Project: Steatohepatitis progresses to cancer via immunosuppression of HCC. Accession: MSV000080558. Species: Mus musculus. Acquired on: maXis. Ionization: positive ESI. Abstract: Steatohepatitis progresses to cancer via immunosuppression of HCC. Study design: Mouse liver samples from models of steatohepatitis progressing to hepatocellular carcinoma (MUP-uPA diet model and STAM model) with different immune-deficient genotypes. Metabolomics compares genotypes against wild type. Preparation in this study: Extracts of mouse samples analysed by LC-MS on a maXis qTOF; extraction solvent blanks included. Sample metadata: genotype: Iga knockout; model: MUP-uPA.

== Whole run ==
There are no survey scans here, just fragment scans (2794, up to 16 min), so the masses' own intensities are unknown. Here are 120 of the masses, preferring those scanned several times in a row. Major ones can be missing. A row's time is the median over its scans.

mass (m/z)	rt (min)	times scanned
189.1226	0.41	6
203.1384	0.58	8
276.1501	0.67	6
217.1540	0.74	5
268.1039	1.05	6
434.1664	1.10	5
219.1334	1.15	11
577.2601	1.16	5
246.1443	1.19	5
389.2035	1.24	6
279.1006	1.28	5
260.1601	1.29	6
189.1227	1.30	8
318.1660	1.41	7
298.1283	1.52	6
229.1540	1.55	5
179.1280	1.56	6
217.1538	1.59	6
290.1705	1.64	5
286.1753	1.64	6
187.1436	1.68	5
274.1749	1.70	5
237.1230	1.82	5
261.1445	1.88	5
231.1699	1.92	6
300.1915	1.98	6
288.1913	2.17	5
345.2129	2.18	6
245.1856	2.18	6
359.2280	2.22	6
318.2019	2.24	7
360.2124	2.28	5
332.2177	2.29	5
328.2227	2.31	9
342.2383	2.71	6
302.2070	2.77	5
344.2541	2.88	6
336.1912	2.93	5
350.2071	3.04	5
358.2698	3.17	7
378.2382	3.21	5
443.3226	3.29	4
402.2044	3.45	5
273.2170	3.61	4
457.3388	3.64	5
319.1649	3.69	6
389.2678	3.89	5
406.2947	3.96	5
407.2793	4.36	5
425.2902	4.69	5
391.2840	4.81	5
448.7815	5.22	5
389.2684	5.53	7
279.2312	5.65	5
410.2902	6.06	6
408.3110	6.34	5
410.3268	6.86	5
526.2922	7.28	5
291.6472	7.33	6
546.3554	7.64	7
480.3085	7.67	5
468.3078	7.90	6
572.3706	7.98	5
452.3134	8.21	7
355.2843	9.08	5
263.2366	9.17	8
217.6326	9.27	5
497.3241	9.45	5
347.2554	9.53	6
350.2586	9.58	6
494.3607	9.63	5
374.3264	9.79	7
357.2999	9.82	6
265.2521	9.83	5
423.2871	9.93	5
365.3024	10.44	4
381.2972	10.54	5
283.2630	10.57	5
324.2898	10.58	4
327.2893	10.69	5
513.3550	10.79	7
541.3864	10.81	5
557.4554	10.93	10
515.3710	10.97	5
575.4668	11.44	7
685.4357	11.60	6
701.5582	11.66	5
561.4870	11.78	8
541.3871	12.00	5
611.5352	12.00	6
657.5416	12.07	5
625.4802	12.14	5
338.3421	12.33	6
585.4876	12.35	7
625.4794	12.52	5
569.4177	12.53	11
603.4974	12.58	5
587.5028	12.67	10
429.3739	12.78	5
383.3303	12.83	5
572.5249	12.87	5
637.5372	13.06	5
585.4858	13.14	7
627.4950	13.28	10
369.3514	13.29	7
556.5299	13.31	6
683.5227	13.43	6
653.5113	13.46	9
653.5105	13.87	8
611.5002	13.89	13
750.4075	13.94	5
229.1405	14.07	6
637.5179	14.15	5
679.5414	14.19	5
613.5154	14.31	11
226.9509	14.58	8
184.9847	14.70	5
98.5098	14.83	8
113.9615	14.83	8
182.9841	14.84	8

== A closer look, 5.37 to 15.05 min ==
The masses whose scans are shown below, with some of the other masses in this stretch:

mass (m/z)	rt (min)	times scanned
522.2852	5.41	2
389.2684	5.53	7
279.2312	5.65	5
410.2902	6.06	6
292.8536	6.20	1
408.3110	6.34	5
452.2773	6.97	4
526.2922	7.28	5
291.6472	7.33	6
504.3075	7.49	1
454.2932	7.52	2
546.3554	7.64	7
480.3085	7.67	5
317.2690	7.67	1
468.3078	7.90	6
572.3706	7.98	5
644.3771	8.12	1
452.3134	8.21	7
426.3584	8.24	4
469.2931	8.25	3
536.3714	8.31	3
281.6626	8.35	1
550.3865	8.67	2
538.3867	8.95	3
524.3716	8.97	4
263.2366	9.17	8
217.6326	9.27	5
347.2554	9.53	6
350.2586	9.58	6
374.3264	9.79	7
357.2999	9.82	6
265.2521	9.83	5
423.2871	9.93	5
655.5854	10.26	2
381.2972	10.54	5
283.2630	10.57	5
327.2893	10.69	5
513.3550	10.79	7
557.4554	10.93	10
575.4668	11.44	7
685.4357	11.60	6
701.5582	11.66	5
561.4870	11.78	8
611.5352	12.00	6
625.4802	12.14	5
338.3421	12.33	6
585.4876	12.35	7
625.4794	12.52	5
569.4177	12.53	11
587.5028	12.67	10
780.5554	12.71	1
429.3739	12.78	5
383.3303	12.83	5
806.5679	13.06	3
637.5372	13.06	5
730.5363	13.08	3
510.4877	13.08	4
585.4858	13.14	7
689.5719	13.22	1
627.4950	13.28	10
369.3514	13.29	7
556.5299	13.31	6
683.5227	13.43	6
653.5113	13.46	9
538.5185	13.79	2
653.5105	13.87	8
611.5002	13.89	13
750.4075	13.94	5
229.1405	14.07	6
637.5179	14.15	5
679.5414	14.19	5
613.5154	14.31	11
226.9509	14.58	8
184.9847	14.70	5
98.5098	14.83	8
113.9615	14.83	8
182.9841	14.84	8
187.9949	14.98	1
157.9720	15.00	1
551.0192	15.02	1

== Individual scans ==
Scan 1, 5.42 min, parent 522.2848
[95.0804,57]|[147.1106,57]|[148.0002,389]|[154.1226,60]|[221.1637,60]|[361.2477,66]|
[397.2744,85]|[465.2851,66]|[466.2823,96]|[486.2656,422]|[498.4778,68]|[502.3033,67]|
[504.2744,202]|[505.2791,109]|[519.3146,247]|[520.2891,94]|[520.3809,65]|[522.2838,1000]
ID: Ion formula C26H45NNaO6S+; adduct and structure open.

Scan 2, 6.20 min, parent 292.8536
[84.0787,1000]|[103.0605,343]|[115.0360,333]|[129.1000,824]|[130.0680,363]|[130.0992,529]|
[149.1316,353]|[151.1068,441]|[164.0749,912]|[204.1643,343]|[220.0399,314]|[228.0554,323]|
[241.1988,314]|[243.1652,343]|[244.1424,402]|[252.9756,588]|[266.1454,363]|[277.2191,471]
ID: No annotation.

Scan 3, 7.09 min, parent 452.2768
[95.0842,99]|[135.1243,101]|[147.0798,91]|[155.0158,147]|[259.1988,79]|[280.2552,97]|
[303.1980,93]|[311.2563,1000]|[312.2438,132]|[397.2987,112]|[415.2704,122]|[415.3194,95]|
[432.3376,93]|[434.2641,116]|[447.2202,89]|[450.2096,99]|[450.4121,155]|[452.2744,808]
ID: Lipid: LPE 16:1 (C21H42NO7P, [M+H]+).
Fragment ions:
452.2744 = C21H43NO7P+ (precursor)
434.2641 = C21H41NO6P+ (H2O lost)
311.2563 = C19H35O3+ (C2H8NO4P lost)
147.0798 = C10H11O+
95.0842 = C7H11+

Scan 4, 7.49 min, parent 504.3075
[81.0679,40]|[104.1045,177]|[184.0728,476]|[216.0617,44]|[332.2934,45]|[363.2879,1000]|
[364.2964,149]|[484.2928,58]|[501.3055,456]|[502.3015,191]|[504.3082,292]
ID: Ion formula C25H47NO7P+; adduct and structure open. Class: Glycerophospholipids.
Fragment ions:
364.2964 = C19H43NO3P+ (C6H4O4 lost)
363.2879 = C23H39O3+ (C2H8NO4P lost)
332.2934 = C22H38NO+ (C3H9O6P lost)
216.0617 = C5H15NO6P+
184.0728 = C5H15NO4P+

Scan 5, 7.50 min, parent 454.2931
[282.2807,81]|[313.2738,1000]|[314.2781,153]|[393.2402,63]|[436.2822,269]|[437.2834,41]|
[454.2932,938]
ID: lysophosphatidylethanolamine; LPE 16:0; C21H44NO7P; [M+H]+.

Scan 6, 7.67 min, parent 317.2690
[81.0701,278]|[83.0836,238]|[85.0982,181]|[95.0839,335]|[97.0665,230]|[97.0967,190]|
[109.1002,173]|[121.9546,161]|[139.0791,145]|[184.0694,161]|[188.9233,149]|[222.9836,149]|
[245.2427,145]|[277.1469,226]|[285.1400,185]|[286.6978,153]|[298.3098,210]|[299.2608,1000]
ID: Best ion formula, uncertain: C18H37O4+. Some main peaks are unassigned, so the spectrum may be mixed.

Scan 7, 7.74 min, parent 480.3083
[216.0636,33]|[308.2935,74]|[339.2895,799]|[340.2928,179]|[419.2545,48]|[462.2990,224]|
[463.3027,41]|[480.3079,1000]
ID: Level 3: LPE 18:1 | C23H46NO7P | [M+H]+.
Fragment ions:
480.3079 = C23H47NO7P+ (precursor)
419.2545 = C21H40O6P+ (C2H7NO lost)
308.2935 = C20H38NO+ (C3H9O6P lost)

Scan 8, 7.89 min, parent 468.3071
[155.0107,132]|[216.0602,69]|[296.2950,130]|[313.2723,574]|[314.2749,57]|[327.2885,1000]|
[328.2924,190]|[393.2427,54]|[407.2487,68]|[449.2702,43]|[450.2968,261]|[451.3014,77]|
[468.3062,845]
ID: Fragments are those of a lysophosphatidylethanolamine. Mass fits LPE 17:0, C22H46NO7P, as [M+H]+.
Fragment ions:
468.3062 = C22H47NO7P+ (precursor)
327.2885 = C20H39O3+ (C2H8NO4P lost)
313.2723 = C19H37O3+ (C3H10NO4P lost)

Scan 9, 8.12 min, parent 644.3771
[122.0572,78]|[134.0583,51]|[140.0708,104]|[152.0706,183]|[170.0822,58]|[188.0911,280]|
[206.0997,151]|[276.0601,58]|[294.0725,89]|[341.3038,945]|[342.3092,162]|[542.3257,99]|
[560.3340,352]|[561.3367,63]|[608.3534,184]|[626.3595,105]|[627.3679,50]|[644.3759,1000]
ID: Ion C29H59NO12P+, likely [M+H]+ of C29H58NO12P; structure open. Class: Glycerophospholipids.
Fragment ions:
644.3759 = C29H59NO12P+ (precursor)
626.3595 = C29H57NO11P+ (H2O lost)
608.3534 = C29H55NO10P+ (2 H2O lost)
341.3038 = C21H41O3+
294.0725 = C10H17NO7P+
276.0601 = C10H15NO6P+
188.0911 = C8H14NO4+
134.0583 = C8H8NO+
Possible structures for C29H58NO12P [M+H]+ (probability):
CCCCCCCCCCCCCCCCCC(=O)OCC(O)COP(=O)(O)OCCNCC1(O)OCC(O)C(O)C1O, p=32%
CCCCCCCCCCCCCCCCCC(=O)OC(CO)COP(=O)(O)OCCNCC1(O)OCC(O)C(O)C1O, p=17%
something else, p=51%

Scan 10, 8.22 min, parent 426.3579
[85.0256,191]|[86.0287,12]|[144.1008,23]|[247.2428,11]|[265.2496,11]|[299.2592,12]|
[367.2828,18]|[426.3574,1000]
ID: [M+H]+ of CAR 18:1, C25H47NO4; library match, given at the level the spectrum supports. Belongs to acylcarnitine.
Fragment ions:
426.3574 = C25H48NO4+ (precursor)
367.2828 = C22H39O4+ (C3H9N lost)
144.1008 = C7H14NO2+

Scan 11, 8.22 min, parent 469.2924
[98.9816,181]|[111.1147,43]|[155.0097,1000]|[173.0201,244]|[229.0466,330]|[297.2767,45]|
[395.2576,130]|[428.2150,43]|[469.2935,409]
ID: Lipid LPG O-16:1 (C22H45O8P, [M+H]+); chains and positions are not fixed.
Fragment ions:
469.2935 = C22H46O8P+ (precursor)
297.2767 = C19H37O2+ (C3H9O6P lost)
173.0201 = C3H10O6P+
155.0097 = C3H8O5P+

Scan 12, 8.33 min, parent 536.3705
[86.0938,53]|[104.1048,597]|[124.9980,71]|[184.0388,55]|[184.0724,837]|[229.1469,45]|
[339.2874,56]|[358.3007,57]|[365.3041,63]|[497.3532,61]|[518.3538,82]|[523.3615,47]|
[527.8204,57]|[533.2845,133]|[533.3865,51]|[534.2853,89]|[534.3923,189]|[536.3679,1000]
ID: Level 3: LPC 19:1 | C27H54NO7P | [M+H]+.
Fragment ions:
536.3679 = C27H55NO7P+ (precursor)
339.2874 = C21H39O3+ (C6H16NO4P lost)
184.0724 = C5H15NO4P+
124.9980 = C2H6O4P+

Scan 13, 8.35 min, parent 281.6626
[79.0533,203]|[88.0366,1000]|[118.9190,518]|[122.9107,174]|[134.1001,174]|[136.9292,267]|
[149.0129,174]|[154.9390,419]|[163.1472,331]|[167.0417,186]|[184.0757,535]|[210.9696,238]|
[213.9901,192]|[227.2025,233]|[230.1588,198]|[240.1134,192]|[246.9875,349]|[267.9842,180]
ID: By mass alone: 79.0533 C6H7+.

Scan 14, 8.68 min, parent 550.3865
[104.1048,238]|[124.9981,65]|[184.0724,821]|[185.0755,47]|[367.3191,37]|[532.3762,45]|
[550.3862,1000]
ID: lysophosphatidylcholine; LPC 20:1; C28H56NO7P; [M+H]+. Double-bond position and branching are not determined.
Fragment ions:
550.3862 = C28H57NO7P+ (precursor)
367.3191 = C23H43O3+ (C5H14NO4P lost)
184.0724 = C5H15NO4P+
124.9981 = C2H6O4P+

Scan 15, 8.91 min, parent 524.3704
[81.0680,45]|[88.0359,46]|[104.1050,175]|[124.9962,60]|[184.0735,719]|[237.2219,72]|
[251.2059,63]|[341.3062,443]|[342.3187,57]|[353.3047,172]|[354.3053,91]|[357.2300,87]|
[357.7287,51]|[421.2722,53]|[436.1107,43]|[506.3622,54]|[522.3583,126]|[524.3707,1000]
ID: lysophosphatidylcholine; LPC 18:0; C26H54NO7P; [M+H]+.
Fragment ions:
524.3707 = C26H55NO7P+ (precursor)
353.3047 = C25H39N+•
341.3062 = C24H39N+•

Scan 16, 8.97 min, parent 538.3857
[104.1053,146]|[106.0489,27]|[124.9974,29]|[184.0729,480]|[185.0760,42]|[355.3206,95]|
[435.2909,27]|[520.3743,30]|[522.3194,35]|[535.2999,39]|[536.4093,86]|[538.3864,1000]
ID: Fragments are those of a lysophosphatidylcholine. Mass fits LPC 19:0, C27H56NO7P, as [M+H]+.
Fragment ions:
538.3864 = C27H57NO7P+ (precursor)
520.3743 = C27H55NO6P+ (H2O lost)
355.3206 = C25H41N+•
184.0729 = C5H15NO4P+
106.0489 = C3H8NO3+
104.1053 = C5H14NO+

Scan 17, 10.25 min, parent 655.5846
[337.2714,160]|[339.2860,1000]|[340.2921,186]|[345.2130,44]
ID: Ion formula C38H80NaO6+; adduct and structure open.

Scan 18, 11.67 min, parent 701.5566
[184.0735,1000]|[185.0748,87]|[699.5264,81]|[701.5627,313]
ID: Level 3: SM 34:2;O2 | C39H77N2O6P | [M+H]+.

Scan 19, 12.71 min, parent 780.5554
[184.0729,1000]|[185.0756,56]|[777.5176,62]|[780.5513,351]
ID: PC 36:5, C44H78NO8P, [M+H]+; phosphatidylcholine by its class-specific fragments. Sum composition; the individual chains are not resolved.
Fragment ions:
780.5513 = C44H79NO8P+ (precursor)
184.0729 = C5H15NO4P+

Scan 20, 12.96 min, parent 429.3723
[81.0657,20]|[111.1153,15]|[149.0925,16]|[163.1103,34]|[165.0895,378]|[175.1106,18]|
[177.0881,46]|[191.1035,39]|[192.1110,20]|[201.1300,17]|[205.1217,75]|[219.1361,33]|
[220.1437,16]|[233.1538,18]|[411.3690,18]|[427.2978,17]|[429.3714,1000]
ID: Ion formula C29H49O2+; adduct and structure open.
Fragment ions:
429.3714 = C29H49O2+ (precursor)
219.1361 = C14H19O2+
205.1217 = C13H17O2+
175.1106 = C12H15O+
165.0895 = C10H13O2+
163.1103 = C11H15O+
111.1153 = C8H15+

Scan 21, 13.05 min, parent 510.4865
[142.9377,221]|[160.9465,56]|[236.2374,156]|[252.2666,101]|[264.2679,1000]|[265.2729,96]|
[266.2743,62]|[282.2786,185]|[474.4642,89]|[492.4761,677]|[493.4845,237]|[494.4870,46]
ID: Lipid: Cer 18:1;O2/14:0 (C32H63NO3, [M+H]+).
Fragment ions:
492.4761 = C32H62NO2+ (H2O lost)
474.4642 = C32H60NO+ (2 H2O lost)
264.2679 = C18H34N+
252.2666 = C17H34N+

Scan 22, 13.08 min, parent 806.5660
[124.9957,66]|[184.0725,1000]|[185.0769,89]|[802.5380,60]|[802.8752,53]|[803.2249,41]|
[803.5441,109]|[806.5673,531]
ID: [M+H]+ of PC 38:6, C46H80NO8P (rule-based lipid annotation).
Fragment ions:
806.5673 = C46H81NO8P+ (precursor)
184.0725 = C5H15NO4P+

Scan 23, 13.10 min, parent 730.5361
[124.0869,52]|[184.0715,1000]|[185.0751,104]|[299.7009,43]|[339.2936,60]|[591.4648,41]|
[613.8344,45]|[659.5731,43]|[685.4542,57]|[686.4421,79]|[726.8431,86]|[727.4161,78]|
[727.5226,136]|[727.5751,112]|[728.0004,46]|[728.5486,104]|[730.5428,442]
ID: [M+H]+ of PC 32:2, C40H76NO8P (rule-based lipid annotation).
Fragment ions:
184.0715 = C5H15NO4P+

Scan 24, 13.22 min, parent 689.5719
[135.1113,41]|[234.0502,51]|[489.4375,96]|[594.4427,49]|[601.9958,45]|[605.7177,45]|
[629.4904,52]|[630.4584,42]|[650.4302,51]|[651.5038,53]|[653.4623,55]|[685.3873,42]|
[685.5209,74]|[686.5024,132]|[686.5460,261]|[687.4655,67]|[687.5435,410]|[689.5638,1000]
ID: By mass alone: 135.1113 C5H15N2O2+.

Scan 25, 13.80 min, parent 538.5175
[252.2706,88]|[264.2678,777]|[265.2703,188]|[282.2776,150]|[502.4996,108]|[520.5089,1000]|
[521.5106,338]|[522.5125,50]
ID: Lipid: Cer 18:1;O2/16:0 (C34H67NO3, [M+H]+).
Fragment ions:
282.2776 = C18H36NO+
264.2678 = C18H34N+

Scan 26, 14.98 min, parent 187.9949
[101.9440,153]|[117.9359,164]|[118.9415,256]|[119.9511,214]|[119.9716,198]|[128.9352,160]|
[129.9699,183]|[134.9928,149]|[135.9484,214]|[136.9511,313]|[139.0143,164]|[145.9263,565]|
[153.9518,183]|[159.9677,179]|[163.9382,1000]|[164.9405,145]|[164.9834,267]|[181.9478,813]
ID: Likely inorganic or metal-containing ion.

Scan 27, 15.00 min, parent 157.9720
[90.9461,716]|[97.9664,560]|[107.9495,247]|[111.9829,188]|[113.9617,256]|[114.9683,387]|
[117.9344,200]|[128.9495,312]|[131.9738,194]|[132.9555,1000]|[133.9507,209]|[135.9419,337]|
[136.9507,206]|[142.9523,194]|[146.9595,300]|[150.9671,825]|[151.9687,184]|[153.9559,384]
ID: Likely inorganic or metal-containing ion.

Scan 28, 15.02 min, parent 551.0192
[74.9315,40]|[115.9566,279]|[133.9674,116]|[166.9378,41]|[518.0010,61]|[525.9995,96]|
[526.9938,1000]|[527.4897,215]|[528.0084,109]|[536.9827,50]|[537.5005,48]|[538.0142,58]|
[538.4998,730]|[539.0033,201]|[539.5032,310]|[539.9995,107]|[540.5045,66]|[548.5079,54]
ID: Likely inorganic or metal-containing ion.

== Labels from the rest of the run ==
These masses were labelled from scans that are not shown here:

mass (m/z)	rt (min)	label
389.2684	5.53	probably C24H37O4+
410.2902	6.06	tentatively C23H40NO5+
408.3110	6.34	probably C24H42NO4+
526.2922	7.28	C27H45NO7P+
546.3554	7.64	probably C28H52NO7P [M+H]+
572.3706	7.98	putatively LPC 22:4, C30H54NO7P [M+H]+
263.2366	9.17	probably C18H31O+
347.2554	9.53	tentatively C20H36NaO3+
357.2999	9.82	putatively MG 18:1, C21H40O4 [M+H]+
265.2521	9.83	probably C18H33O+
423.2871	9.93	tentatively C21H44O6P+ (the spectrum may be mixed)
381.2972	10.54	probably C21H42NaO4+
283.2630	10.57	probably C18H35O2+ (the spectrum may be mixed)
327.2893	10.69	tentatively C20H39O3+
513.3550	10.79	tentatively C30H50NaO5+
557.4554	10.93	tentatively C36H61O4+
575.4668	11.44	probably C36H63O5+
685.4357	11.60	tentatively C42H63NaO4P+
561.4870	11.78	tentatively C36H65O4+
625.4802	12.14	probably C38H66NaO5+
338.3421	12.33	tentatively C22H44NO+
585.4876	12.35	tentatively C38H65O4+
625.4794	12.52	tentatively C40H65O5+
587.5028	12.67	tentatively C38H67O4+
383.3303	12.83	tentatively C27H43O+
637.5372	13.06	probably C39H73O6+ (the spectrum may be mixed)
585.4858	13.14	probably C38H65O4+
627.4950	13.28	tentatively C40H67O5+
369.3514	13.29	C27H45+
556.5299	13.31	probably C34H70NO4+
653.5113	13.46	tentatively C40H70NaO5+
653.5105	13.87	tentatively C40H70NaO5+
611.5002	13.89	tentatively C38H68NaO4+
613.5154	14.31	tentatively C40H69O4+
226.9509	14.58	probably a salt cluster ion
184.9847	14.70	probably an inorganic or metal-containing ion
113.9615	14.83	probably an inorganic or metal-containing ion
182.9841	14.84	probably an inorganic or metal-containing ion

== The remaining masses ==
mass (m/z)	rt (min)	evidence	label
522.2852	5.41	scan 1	probably C26H45NNaO6S+
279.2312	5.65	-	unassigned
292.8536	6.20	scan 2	unassigned
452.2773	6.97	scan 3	LPE 16:1, C21H42NO7P [M+H]+
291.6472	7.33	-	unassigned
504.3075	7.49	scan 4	C25H47NO7P+
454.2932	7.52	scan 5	LPE 16:0, C21H44NO7P [M+H]+
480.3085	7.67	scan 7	LPE 18:1, C23H46NO7P [M+H]+
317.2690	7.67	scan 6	tentatively C18H37O4+ (the spectrum may be mixed)
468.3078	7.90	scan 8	LPE 17:0, C22H46NO7P [M+H]+
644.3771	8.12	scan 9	probably C29H58NO12P [M+H]+
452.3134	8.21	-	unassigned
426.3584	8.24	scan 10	putatively CAR 18:1, C25H47NO4 [M+H]+
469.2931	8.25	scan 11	LPG O-16:1, C22H45O8P [M+H]+
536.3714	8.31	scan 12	LPC 19:1, C27H54NO7P [M+H]+
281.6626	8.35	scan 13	unassigned
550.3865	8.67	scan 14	LPC 20:1, C28H56NO7P [M+H]+
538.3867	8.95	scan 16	LPC 19:0, C27H56NO7P [M+H]+
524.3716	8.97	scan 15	LPC 18:0, C26H54NO7P [M+H]+
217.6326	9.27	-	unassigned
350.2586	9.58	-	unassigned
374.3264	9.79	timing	probably [M+NH4]+ of the molecule that gives 357.2999 (putatively MG 18:1)
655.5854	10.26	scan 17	C38H80NaO6+
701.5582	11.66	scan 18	SM 34:2;O2, C39H77N2O6P [M+H]+
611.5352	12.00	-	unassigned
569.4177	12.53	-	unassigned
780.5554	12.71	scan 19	PC 36:5, C44H78NO8P [M+H]+
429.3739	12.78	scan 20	C29H49O2+
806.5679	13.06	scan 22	PC 38:6, C46H80NO8P [M+H]+
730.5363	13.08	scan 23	PC 32:2, C40H76NO8P [M+H]+
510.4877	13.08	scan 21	Cer 18:1;O2/14:0, C32H63NO3 [M+H]+
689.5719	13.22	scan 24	unassigned
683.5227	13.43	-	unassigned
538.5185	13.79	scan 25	Cer 18:1;O2/16:0, C34H67NO3 [M+H]+
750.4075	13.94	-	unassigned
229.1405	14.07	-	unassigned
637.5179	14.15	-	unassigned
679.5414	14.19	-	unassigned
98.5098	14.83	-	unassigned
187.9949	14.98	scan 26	probably an inorganic or metal-containing ion
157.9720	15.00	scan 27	probably an inorganic or metal-containing ion
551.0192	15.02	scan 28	probably an inorganic or metal-containing ion

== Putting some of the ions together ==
- At 9.82 min, 2 masses probably come from one molecule, putatively MG 18:1 (C21H40O4): 357.2999 [M+H]+ and 374.3264 [M+NH4]+.